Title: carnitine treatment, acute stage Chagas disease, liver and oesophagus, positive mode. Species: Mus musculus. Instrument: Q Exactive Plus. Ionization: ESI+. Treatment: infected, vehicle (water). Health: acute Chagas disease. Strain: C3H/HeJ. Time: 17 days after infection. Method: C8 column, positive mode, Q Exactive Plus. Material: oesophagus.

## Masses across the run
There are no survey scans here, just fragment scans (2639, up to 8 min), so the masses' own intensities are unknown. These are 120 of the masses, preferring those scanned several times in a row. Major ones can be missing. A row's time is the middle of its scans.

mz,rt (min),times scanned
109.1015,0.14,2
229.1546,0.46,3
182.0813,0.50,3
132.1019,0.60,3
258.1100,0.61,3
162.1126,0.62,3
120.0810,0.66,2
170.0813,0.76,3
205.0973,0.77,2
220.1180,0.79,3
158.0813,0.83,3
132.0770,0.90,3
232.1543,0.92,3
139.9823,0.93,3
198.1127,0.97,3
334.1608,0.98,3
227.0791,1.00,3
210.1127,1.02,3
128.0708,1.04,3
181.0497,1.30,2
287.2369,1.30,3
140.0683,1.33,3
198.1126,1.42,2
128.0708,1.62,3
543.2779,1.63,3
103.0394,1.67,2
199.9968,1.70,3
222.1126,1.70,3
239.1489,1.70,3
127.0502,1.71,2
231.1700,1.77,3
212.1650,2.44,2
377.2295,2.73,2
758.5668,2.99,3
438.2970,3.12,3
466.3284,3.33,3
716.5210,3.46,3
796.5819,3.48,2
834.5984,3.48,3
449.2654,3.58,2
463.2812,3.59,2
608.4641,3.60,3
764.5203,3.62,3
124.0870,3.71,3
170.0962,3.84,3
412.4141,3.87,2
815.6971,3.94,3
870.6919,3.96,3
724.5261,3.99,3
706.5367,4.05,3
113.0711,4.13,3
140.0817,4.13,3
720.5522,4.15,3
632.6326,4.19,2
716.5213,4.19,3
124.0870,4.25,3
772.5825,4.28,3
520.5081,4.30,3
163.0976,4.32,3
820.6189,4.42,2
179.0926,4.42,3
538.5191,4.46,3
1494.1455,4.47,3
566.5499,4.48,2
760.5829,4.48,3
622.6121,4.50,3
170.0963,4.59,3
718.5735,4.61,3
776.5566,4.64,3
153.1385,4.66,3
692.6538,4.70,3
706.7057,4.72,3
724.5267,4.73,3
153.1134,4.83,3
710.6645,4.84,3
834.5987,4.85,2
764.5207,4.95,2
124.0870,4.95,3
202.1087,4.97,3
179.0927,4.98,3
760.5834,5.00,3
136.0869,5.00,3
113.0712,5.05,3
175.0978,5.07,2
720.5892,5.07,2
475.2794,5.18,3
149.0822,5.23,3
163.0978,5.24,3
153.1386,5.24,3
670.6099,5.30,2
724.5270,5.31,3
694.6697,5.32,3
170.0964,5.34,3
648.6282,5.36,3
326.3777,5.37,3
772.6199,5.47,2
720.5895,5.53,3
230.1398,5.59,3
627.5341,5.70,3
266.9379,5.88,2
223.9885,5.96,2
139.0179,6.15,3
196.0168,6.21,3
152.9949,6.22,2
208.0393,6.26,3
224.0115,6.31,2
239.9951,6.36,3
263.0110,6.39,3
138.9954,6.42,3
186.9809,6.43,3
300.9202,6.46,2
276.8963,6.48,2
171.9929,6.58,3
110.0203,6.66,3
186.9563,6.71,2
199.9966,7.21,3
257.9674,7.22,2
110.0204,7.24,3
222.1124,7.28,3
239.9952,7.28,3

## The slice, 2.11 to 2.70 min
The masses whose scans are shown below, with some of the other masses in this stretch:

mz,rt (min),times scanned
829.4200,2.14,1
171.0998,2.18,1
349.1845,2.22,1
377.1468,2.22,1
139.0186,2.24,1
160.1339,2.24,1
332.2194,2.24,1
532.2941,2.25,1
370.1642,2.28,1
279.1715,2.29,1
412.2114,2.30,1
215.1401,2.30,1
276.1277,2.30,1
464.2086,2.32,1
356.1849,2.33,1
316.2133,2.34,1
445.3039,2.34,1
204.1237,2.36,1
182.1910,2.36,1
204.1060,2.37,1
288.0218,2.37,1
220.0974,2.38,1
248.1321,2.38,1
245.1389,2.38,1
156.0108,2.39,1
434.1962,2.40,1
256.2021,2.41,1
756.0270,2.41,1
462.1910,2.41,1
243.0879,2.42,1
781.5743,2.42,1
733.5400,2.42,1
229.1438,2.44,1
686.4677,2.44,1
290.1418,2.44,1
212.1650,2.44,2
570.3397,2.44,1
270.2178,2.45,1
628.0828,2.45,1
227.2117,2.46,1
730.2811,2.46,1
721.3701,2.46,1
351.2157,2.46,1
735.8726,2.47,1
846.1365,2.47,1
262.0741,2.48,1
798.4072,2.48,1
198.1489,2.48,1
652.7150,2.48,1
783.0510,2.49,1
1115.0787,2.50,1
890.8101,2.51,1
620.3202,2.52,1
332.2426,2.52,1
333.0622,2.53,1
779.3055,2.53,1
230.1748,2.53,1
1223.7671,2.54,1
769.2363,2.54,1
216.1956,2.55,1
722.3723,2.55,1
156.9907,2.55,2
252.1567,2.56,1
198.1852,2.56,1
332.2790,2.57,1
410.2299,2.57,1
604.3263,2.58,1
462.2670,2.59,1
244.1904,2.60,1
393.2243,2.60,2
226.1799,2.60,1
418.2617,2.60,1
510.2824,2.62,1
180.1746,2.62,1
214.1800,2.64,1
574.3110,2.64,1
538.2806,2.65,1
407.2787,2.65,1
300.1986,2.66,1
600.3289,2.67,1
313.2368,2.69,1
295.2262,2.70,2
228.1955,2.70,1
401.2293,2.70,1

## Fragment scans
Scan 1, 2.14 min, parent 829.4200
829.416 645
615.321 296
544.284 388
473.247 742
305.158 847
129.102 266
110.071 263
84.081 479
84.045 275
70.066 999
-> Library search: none. No formula scored well. Low-mass fragments fit 110.071 C5H8N3+, 84.081 C5H10N+, 84.045 C4H6NO+, 70.066 C4H8N+. Commonly read as 110.071 (histidine immonium), 84.081 (lysine or pipecolate immonium), 84.045 (glutamate or glutamine fragment), though other structures fit.

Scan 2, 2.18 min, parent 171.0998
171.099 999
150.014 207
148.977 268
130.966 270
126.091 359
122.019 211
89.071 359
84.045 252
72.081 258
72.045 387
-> Tentative composition C12H12N+. The selected precursor is its M+1 isotope peak.

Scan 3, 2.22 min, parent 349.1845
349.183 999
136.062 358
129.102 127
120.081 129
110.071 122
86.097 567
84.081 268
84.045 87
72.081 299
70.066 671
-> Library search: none. No formula scored well. Low-mass fragments fit 120.081 C8H10N+, 110.071 C5H8N3+, 86.097 C5H12N+, 84.081 C5H10N+, 84.045 C4H6NO+, 72.081 C4H10N+, 70.066 C4H8N+. Commonly read as 120.081 (phenylalanine immonium), 110.071 (histidine immonium), 86.097 (leucine or isoleucine immonium), though other structures fit.

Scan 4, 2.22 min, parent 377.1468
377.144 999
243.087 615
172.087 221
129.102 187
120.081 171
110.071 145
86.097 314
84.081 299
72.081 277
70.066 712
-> Likely Riboflavin, Cc1cc2nc3c(=O)[nH]c(=O)nc-3n(CC(O)C(O)C(O)CO)c2cc1C (C17H20N4O6, [M+H]+). Confidence 0.88. Class: Pteridines and derivatives.
Peak assignments:
- 70.066 C4H8N+
- 72.081 C4H10N+
- 84.081 C5H10N+
- 86.097 C5H12N+
- 110.071 C5H8N3+
- 120.081 C8H10N+
- 129.102 C6H13N2O+
- 172.087 C10H10N3+
- 377.144 C17H21N4O6+ precursor
Ranked candidates for C17H20N4O6 [M+H]+:
- 88% Riboflavin, Cc1cc2nc3c(=O)[nH]c(=O)nc-3n(CC(O)C(O)C(O)CO)c2cc1C
- 12% other

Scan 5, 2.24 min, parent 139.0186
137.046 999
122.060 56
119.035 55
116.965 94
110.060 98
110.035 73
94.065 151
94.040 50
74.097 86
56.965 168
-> Likely inorganic or metal-containing ion. A better scan would help confirm this. Confidence 0.74.

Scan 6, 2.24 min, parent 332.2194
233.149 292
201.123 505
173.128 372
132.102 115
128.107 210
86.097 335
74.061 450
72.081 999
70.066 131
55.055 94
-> C15H30N3O5+; most likely C15H29N3O5 as [M+H]+. No structure assigned. Confidence 0.96.
Peak assignments:
- 55.055 C4H7+
- 70.066 C4H8N+
- 72.081 C4H10N+
- 74.061 C3H8NO+
- 86.097 C5H12N+
- 128.107 C7H14NO+
- 132.102 C6H14NO2+
- 173.128 C8H17N2O2+
- 201.123 C9H17N2O3+
- 233.149 C10H21N2O4+ (C5H9NO lost)
Ranked candidates for C15H29N3O5 [M+H]+:
- 7% Leu-Thr-Val, CC(C)CC(N)C(=O)NC(C(=O)NC(C(=O)O)C(C)C)C(C)O
- 7% Val-Thr-Leu, CC(C)CC(NC(=O)C(NC(=O)C(N)C(C)C)C(C)O)C(=O)O
- 86% other

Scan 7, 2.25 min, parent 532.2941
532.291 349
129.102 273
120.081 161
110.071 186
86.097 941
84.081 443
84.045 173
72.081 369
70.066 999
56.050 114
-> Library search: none. No formula scored well. Low-mass fragments fit 120.081 C8H10N+, 110.071 C5H8N3+, 86.097 C5H12N+, 84.081 C5H10N+, 84.045 C4H6NO+, 72.081 C4H10N+, 70.066 C4H8N+, 56.050 C3H6N+. Commonly read as 120.081 (phenylalanine immonium), 110.071 (histidine immonium), 86.097 (leucine or isoleucine immonium), though other structures fit.

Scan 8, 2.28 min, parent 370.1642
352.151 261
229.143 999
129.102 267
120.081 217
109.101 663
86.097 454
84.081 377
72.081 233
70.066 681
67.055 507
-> A weak lead: LPE 9:1;O, C14H28NO8P, [M+H]+. A better scan would help confirm this. Confidence 0.79.
Peak assignments:
- 67.055 C5H7+
- 70.066 C4H8N+
- 72.081 C4H10N+
- 84.081 C5H10N+
- 86.097 C5H12N+
- 109.101 C8H13+
- 120.081 C8H10N+
- 229.143 C12H21O4+
- 352.151 C14H27NO7P+ (H2O lost)

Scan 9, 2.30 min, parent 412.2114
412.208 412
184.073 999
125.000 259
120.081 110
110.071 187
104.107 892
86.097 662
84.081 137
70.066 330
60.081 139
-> Tentative composition C17H35NO8P+. Confidence 0.53.
Peak assignments:
- 60.081 C3H10N+
- 70.066 C4H8N+
- 84.081 C5H10N+
- 86.097 C5H12N+
- 104.107 C5H14NO+
- 120.081 C8H10N+
- 125.000 C2H6O4P+
- 184.073 C5H15NO4P+
- 412.208 C17H35NO8P+ precursor

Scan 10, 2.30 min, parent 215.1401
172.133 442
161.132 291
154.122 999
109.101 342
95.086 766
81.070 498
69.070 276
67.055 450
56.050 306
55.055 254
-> Tentatively Dethiobiotin, CC1NC(=O)NC1CCCCCC(=O)O (C10H18N2O3, [M+H]+). A better scan would help confirm this. Confidence 0.65.
Peak assignments:
- 55.055 C4H7+
- 56.050 C3H6N+
- 67.055 C5H7+
- 69.070 C5H9+
- 81.070 C6H9+
- 95.086 C7H11+
- 109.101 C8H13+
- 154.122 C9H16NO+ (CH3NO2 lost)
- 172.133 C9H18NO2+ (HNCO lost)
Ranked candidates for C10H18N2O3 [M+H]+:
- 65% Dethiobiotin, CC1NC(=O)NC1CCCCCC(=O)O
- 35% other

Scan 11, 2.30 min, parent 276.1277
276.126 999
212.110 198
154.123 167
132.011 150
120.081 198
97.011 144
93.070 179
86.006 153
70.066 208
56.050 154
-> Tentatively 2-(7-carboxyheptyl)-1,3-thiazolidine-4-carboxylic acid, O=C(O)CCCCCCCC1NC(C(=O)O)CS1 (C12H21NO4S, [M+H]+). Confidence 0.69.
Peak assignments:
- 56.050 C3H6N+
- 70.066 C4H8N+
- 86.006 C3H4NS+
- 93.070 C7H9+
- 97.011 C5H5S+
- 120.081 C8H10N+
- 132.011 C4H6NO2S+
- 154.123 C9H16NO+
- 212.110 C11H18NOS+ (CH2O2 + H2O lost)
- 276.126 C12H22NO4S+ precursor
Ranked candidates for C12H21NO4S [M+H]+:
- 69% 2-(7-carboxyheptyl)-1,3-thiazolidine-4-carboxylic acid, O=C(O)CCCCCCCC1NC(C(=O)O)CS1
- 31% other

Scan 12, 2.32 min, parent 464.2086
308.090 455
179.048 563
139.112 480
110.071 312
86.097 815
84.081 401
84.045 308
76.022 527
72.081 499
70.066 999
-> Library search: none. No formula scored well. Low-mass fragments fit 110.071 C5H8N3+, 86.097 C5H12N+, 84.081 C5H10N+, 84.045 C4H6NO+, 72.081 C4H10N+, 70.066 C4H8N+. Commonly read as 110.071 (histidine immonium), 86.097 (leucine or isoleucine immonium), 84.081 (lysine or pipecolate immonium), though other structures fit.

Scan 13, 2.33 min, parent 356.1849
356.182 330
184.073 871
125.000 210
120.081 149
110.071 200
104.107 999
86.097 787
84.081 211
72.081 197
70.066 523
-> Formula only (level 4): ion C21H26NO4+; adduct uncertain.
Peak assignments:
- 70.066 C4H8N+
- 72.081 C4H10N+
- 84.081 C5H10N+
- 86.097 C5H12N+
- 104.107 C5H14NO+
- 120.081 C8H10N+
- 356.182 C21H26NO4+ precursor

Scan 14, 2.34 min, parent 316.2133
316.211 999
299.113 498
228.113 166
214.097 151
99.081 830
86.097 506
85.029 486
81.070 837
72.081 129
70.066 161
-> Tentative composition C16H30NO5+. A better scan would help confirm this. Confidence 0.73.
Peak assignments:
- 70.066 C4H8N+
- 72.081 C4H10N+
- 81.070 C6H9+
- 85.029 C4H5O2+
- 86.097 C5H12N+
- 99.081 C6H11O+
- 316.211 C16H30NO5+ precursor

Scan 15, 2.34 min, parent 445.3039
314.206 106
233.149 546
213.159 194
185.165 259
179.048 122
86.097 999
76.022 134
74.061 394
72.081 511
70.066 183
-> C21H41N4O6+; most likely C21H40N4O6 as [M+H]+. No structure assigned. A better scan would help confirm this. Confidence 0.80.
Peak assignments:
- 70.066 C4H8N+
- 72.081 C4H10N+
- 74.061 C3H8NO+
- 86.097 C5H12N+
- 185.165 C10H21N2O+
- 213.159 C11H21N2O2+
- 233.149 C10H21N2O4+
- 314.206 C15H28N3O4+

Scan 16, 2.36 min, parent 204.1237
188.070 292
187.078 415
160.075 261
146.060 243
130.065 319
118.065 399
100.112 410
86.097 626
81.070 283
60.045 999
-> Tentative composition C9H18NO4+. Confidence 0.85.
Peak assignments:
- 60.045 C2H6NO+
- 81.070 C6H9+
- 86.097 C5H12N+
- 100.112 C6H14N+
- 118.065 C8H8N+

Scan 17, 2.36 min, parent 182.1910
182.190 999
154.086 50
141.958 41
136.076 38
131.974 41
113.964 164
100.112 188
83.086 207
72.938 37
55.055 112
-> Composition C12H24N+; not identified further.

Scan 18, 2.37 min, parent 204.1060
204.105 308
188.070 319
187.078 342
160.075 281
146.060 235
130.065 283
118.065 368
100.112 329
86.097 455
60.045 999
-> C9H18NO2S+; most likely C9H17NO2S as [M+H]+. No structure assigned. Confidence 0.89. Class: Carboxylic acids and derivatives. A better scan would help confirm this.
Peak assignments:
- 60.045 C2H6NO+
- 86.097 C5H12N+
- 100.112 C6H14N+
- 118.065 C8H8N+
- 187.078 C9H15O2S+ (NH3 lost)
- 204.105 C9H18NO2S+ precursor
Ranked candidates for C9H17NO2S [M+H]+:
- 33% 2-pentyl-1,3-thiazolidine-4-carboxylic acid, CCCCCC1NC(C(=O)O)CS1
- 5% 2-pentan-2-yl-1,3-thiazolidine-4-carboxylic acid, CCCC(C)C1NC(C(=O)O)CS1
- 62% other

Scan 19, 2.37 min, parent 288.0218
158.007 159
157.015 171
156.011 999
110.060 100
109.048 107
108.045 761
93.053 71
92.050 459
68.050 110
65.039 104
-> Tentatively Cc1onc(NS(=O)(=O)c2ccc(N)cc2)c1Cl (C10H10ClN3O3S, [M+H]+). A better scan would help confirm this. Confidence 0.54.
Peak assignments:
- 65.039 C5H5+
- 68.050 C4H6N+
- 92.050 C6H6N+
- 108.045 C6H6NO+
- 110.060 C6H8NO+
- 156.011 C6H6NO2S+
Ranked candidates for C10H10ClN3O3S [M+H]+:
- 54% Cc1onc(NS(=O)(=O)c2ccc(N)cc2)c1Cl
- 46% other

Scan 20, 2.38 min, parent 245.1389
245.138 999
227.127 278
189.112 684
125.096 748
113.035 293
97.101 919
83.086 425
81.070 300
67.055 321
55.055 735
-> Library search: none. Candidate ion formulas, none certain: C13H17N4O+ 0.30. Losses from the precursor: C6H10O5 to 83.086. Low-mass fragments fit 97.101 C7H13+, 83.086 C6H11+, 81.070 C6H9+, 67.055 C5H7+, 55.055 C4H7+.

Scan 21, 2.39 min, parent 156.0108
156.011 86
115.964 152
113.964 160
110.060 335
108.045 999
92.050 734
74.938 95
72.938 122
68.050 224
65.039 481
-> Likely Sulfanilic acid, Nc1ccc(S(=O)(=O)O)cc1 (C6H7NO3S, [M+H-H2O]+). Confidence 0.78.
Peak assignments:
- 65.039 C5H5+ (CHNO2S lost)
- 68.050 C4H6N+ (C2O2S lost)
- 92.050 C6H6N+ (*c1ccc(N)cc1)
- 108.045 C6H6NO+ (OS lost)
- 113.964 C3NO2S+ (C3H6 lost)
- 156.011 C6H6NO2S+ precursor
Ranked candidates for C6H7NO3S [M+H-H2O]+:
- 78% Sulfanilic acid, Nc1ccc(S(=O)(=O)O)cc1
- 7% 6-iminocyclohexa-1,4-diene-1-sulfonic acid, N=C1C=CCC=C1S(=O)(=O)O
- 4% 1H-azepine-3-sulfonic acid, O=S(=O)(O)C1=CNC=CC=C1
- 11% other

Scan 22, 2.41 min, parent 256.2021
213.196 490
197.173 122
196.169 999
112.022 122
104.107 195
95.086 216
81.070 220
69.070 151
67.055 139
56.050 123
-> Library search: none. Candidate ion formulas, none certain: C13H26N3O2+ 0.24. Losses from the precursor: HNCO to 213.196. Low-mass fragments fit 104.107 C5H14NO+, 95.086 C7H11+, 81.070 C6H9+, 69.070 C5H9+, 67.055 C5H7+, 56.050 C3H6N+. Commonly read as 104.107 (choline), though other structures fit.

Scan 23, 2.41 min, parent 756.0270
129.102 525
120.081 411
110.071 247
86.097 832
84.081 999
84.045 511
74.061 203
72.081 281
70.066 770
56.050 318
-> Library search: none. No formula scored well. Low-mass fragments fit 120.081 C8H10N+, 110.071 C5H8N3+, 86.097 C5H12N+, 84.081 C5H10N+, 84.045 C4H6NO+, 74.061 C3H8NO+, 72.081 C4H10N+, 70.066 C4H8N+, 56.050 C3H6N+. Commonly read as 120.081 (phenylalanine immonium), 110.071 (histidine immonium), 86.097 (leucine or isoleucine immonium), though other structures fit.

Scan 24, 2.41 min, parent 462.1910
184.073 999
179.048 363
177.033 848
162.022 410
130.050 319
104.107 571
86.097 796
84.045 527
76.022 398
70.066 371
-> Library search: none. Candidate ion formulas, none certain: C19H32N3O8S+ 0.10. Low-mass fragments fit 130.050 C5H8NO3+, 104.107 C5H14NO+, 86.097 C5H12N+, 84.045 C4H6NO+, 70.066 C4H8N+. Commonly read as 104.107 (choline), 84.045 (glutamate or glutamine fragment), 70.066 (proline immonium), though other structures fit.

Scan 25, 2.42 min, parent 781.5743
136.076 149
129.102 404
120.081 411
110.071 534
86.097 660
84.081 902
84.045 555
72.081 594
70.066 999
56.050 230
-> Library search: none. No formula scored well. Low-mass fragments fit 120.081 C8H10N+, 110.071 C5H8N3+, 86.097 C5H12N+, 84.081 C5H10N+, 84.045 C4H6NO+, 72.081 C4H10N+, 70.066 C4H8N+, 56.050 C3H6N+. Commonly read as 120.081 (phenylalanine immonium), 110.071 (histidine immonium), 86.097 (leucine or isoleucine immonium), though other structures fit.

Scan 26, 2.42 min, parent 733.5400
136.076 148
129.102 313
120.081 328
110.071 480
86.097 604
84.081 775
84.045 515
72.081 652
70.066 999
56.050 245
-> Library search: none. No formula scored well. Low-mass fragments fit 120.081 C8H10N+, 110.071 C5H8N3+, 86.097 C5H12N+, 84.081 C5H10N+, 84.045 C4H6NO+, 72.081 C4H10N+, 70.066 C4H8N+, 56.050 C3H6N+. Commonly read as 120.081 (phenylalanine immonium), 110.071 (histidine immonium), 86.097 (leucine or isoleucine immonium), though other structures fit.

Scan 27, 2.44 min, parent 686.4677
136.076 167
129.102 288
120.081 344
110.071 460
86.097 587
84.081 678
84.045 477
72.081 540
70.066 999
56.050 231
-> Tentative composition C34H64N5O9+. Confidence 0.75.
Peak assignments:
- 56.050 C3H6N+
- 70.066 C4H8N+
- 72.081 C4H10N+
- 84.045 C4H6NO+
- 84.081 C5H10N+
- 86.097 C5H12N+
- 110.071 C5H8N3+
- 120.081 C8H10N+
- 129.102 C6H13N2O+
- 136.076 C8H10NO+

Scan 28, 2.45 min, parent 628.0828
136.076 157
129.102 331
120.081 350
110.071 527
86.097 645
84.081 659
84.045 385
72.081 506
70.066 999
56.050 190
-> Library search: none. No formula scored well. Low-mass fragments fit 120.081 C8H10N+, 110.071 C5H8N3+, 86.097 C5H12N+, 84.081 C5H10N+, 84.045 C4H6NO+, 72.081 C4H10N+, 70.066 C4H8N+, 56.050 C3H6N+. Commonly read as 120.081 (phenylalanine immonium), 110.071 (histidine immonium), 84.081 (lysine or pipecolate immonium), though other structures fit.

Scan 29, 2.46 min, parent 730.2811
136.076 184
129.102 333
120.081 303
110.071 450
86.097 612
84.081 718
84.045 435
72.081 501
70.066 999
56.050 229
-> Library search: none. No formula scored well. Low-mass fragments fit 120.081 C8H10N+, 110.071 C5H8N3+, 86.097 C5H12N+, 84.081 C5H10N+, 84.045 C4H6NO+, 72.081 C4H10N+, 70.066 C4H8N+, 56.050 C3H6N+. Commonly read as 120.081 (phenylalanine immonium), 110.071 (histidine immonium), 86.097 (leucine or isoleucine immonium), though other structures fit.

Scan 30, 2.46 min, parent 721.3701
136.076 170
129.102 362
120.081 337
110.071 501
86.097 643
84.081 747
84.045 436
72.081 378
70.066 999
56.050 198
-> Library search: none. No formula scored well. Low-mass fragments fit 120.081 C8H10N+, 110.071 C5H8N3+, 86.097 C5H12N+, 84.081 C5H10N+, 84.045 C4H6NO+, 72.081 C4H10N+, 70.066 C4H8N+, 56.050 C3H6N+. Commonly read as 120.081 (phenylalanine immonium), 110.071 (histidine immonium), 86.097 (leucine or isoleucine immonium), though other structures fit.

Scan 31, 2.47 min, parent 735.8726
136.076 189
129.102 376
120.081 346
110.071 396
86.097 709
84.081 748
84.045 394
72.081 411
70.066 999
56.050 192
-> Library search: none. No formula scored well. Low-mass fragments fit 120.081 C8H10N+, 110.071 C5H8N3+, 86.097 C5H12N+, 84.081 C5H10N+, 84.045 C4H6NO+, 72.081 C4H10N+, 70.066 C4H8N+, 56.050 C3H6N+. Commonly read as 120.081 (phenylalanine immonium), 110.071 (histidine immonium), 86.097 (leucine or isoleucine immonium), though other structures fit.

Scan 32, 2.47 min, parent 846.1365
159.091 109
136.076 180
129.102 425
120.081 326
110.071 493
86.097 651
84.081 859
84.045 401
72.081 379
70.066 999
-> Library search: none. No formula scored well. Low-mass fragments fit 159.091 C10H11N2+, 120.081 C8H10N+, 110.071 C5H8N3+, 86.097 C5H12N+, 84.081 C5H10N+, 84.045 C4H6NO+, 72.081 C4H10N+, 70.066 C4H8N+. Commonly read as 120.081 (phenylalanine immonium), 110.071 (histidine immonium), 86.097 (leucine or isoleucine immonium), though other structures fit.

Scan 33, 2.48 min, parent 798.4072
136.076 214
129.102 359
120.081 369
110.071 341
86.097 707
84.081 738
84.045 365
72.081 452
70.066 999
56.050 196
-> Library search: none. No formula scored well. Low-mass fragments fit 120.081 C8H10N+, 110.071 C5H8N3+, 86.097 C5H12N+, 84.081 C5H10N+, 84.045 C4H6NO+, 72.081 C4H10N+, 70.066 C4H8N+, 56.050 C3H6N+. Commonly read as 120.081 (phenylalanine immonium), 110.071 (histidine immonium), 86.097 (leucine or isoleucine immonium), though other structures fit.

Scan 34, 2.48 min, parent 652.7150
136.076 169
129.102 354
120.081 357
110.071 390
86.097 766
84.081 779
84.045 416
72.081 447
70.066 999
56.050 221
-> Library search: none. No formula scored well. Low-mass fragments fit 120.081 C8H10N+, 110.071 C5H8N3+, 86.097 C5H12N+, 84.081 C5H10N+, 84.045 C4H6NO+, 72.081 C4H10N+, 70.066 C4H8N+, 56.050 C3H6N+. Commonly read as 120.081 (phenylalanine immonium), 110.071 (histidine immonium), 86.097 (leucine or isoleucine immonium), though other structures fit.

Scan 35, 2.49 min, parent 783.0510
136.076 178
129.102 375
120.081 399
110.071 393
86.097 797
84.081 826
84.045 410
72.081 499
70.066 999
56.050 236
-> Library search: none. No formula scored well. Low-mass fragments fit 120.081 C8H10N+, 110.071 C5H8N3+, 86.097 C5H12N+, 84.081 C5H10N+, 84.045 C4H6NO+, 72.081 C4H10N+, 70.066 C4H8N+, 56.050 C3H6N+. Commonly read as 120.081 (phenylalanine immonium), 110.071 (histidine immonium), 86.097 (leucine or isoleucine immonium), though other structures fit.

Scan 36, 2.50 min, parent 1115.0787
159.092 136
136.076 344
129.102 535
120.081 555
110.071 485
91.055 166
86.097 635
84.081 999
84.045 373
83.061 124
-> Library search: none. No formula scored well. Low-mass fragments fit 159.092 C10H11N2+, 120.081 C8H10N+, 110.071 C5H8N3+, 91.055 C7H7+, 86.097 C5H12N+, 84.081 C5H10N+, 84.045 C4H6NO+, 83.061 C4H7N2+. Commonly read as 120.081 (phenylalanine immonium), 110.071 (histidine immonium), 91.055 (benzyl or tropylium), though other structures fit.

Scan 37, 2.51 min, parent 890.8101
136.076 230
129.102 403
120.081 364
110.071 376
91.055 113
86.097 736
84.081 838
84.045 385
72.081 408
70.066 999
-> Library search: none. No formula scored well. Low-mass fragments fit 120.081 C8H10N+, 110.071 C5H8N3+, 91.055 C7H7+, 86.097 C5H12N+, 84.081 C5H10N+, 84.045 C4H6NO+, 72.081 C4H10N+, 70.066 C4H8N+. Commonly read as 120.081 (phenylalanine immonium), 110.071 (histidine immonium), 86.097 (leucine or isoleucine immonium), though other structures fit.

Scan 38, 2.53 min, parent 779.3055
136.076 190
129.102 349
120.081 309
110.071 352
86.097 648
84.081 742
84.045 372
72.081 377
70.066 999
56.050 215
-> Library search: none. No formula scored well. Low-mass fragments fit 120.081 C8H10N+, 110.071 C5H8N3+, 86.097 C5H12N+, 84.081 C5H10N+, 84.045 C4H6NO+, 72.081 C4H10N+, 70.066 C4H8N+, 56.050 C3H6N+. Commonly read as 120.081 (phenylalanine immonium), 110.071 (histidine immonium), 86.097 (leucine or isoleucine immonium), though other structures fit.

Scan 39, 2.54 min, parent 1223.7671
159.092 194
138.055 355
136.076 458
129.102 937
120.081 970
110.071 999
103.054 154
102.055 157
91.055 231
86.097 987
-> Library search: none. No formula scored well. Low-mass fragments fit 159.092 C10H11N2+, 120.081 C8H10N+, 110.071 C5H8N3+, 103.054 C8H7+, 102.055 C4H8NO2+, 91.055 C7H7+, 86.097 C5H12N+. Commonly read as 159.092 (tryptophan immonium), 120.081 (phenylalanine immonium), 110.071 (histidine immonium), though other structures fit.

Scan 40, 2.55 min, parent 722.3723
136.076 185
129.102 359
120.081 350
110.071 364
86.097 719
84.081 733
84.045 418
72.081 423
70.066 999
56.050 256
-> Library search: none. No formula scored well. Low-mass fragments fit 120.081 C8H10N+, 110.071 C5H8N3+, 86.097 C5H12N+, 84.081 C5H10N+, 84.045 C4H6NO+, 72.081 C4H10N+, 70.066 C4H8N+, 56.050 C3H6N+. Commonly read as 120.081 (phenylalanine immonium), 110.071 (histidine immonium), 86.097 (leucine or isoleucine immonium), though other structures fit.

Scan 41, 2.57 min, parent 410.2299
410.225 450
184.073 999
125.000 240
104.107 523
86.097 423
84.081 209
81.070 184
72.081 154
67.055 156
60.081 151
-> Lipid: LPC 10:1 (C18H36NO7P, [M+H]+).
Peak assignments:
- 60.081 C3H10N+
- 67.055 C5H7+
- 72.081 C4H10N+
- 81.070 C6H9+
- 84.081 C5H10N+
- 86.097 C5H12N+
- 104.107 C5H14NO+
- 125.000 C2H6O4P+
- 184.073 C5H15NO4P+

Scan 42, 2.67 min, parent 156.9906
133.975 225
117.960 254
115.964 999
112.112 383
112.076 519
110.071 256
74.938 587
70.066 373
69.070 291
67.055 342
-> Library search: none. No formula scored well.

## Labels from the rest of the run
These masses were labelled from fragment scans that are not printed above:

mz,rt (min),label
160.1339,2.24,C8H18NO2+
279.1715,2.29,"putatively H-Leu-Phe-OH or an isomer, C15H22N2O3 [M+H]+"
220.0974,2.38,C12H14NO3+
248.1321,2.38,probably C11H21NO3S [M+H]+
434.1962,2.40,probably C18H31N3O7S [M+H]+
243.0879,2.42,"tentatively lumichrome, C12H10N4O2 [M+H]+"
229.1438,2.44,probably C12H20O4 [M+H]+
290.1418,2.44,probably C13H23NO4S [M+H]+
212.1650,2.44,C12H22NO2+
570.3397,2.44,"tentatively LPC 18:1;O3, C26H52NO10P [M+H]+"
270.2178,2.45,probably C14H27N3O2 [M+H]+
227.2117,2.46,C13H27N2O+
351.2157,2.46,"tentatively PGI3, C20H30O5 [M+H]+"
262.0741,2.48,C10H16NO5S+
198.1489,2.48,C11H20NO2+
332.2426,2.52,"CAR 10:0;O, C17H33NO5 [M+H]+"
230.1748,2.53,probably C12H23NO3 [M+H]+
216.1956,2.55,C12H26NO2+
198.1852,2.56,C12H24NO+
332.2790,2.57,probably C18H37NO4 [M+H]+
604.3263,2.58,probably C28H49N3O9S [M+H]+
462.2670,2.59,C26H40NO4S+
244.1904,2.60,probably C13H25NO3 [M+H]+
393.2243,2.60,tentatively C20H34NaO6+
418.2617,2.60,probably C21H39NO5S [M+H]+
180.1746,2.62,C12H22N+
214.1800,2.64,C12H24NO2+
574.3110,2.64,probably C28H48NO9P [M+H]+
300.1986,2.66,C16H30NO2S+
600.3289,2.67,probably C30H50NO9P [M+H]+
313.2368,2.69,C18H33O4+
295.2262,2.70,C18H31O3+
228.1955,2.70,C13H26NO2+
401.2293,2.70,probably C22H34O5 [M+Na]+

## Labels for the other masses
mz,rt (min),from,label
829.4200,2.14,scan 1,unassigned
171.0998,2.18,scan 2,perhaps an isotope peak of C12H12N+
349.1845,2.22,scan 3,unassigned
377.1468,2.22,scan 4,"likely Riboflavin, C17H20N4O6 [M+H]+"
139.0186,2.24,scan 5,probably an inorganic or metal-containing ion
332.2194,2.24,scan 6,probably C15H29N3O5 [M+H]+
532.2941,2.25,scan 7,unassigned
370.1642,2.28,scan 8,"tentatively LPE 9:1;O, C14H28NO8P [M+H]+"
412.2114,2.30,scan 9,tentatively C17H35NO8P+
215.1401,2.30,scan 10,"tentatively Dethiobiotin, C10H18N2O3 [M+H]+"
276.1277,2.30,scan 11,"tentatively 2-(7-carboxyheptyl)-1,3-thiazolidine-4-carboxylic acid, C12H21NO4S [M+H]+"
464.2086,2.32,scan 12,unassigned
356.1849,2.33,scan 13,C21H26NO4+
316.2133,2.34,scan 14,tentatively C16H30NO5+
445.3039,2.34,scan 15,probably C21H40N4O6 [M+H]+
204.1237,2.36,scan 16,tentatively C9H18NO4+
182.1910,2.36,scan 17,probably C12H24N+
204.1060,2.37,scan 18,probably C9H17NO2S [M+H]+
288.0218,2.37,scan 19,"tentatively Cc1onc(NS(=O)(=O)c2ccc(N)cc2)c1Cl, C10H10ClN3O3S [M+H]+, often an added standard"
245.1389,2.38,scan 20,unassigned
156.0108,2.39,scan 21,"likely Sulfanilic acid, C6H7NO3S [M+H-H2O]+, usually a lab contaminant"
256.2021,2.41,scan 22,unassigned
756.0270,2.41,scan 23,unassigned
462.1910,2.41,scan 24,unassigned
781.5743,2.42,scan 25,unassigned
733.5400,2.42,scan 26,unassigned
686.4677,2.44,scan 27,tentatively C34H64N5O9+
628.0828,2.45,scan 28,unassigned
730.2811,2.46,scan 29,unassigned
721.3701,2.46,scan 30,unassigned
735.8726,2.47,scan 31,unassigned
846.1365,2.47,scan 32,unassigned
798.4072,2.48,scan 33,unassigned
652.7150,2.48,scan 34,unassigned
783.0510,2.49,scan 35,unassigned
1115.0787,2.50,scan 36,unassigned
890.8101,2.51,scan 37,unassigned
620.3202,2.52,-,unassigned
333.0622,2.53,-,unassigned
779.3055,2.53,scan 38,unassigned
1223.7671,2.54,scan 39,unassigned
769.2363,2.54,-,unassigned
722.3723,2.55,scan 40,unassigned
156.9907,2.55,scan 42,unassigned
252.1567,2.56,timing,probably [M+Na]+ of the molecule that gives 230.1748 (C12H23NO3)
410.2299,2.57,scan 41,"LPC 10:1, C18H36NO7P [M+H]+"
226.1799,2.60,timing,probably [M+H-H2O]+ of the molecule that gives 244.1904 (C13H25NO3)
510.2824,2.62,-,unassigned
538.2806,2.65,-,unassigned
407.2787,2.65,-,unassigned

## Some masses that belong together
- At 2.53 min, 2 masses probably come from one molecule, C12H23NO3: 230.1748 [M+H]+ and 252.1567 [M+Na]+.
- At 2.60 min, 2 masses probably come from one molecule, C13H25NO3: 244.1904 [M+H]+ and 226.1799 [M+H-H2O]+.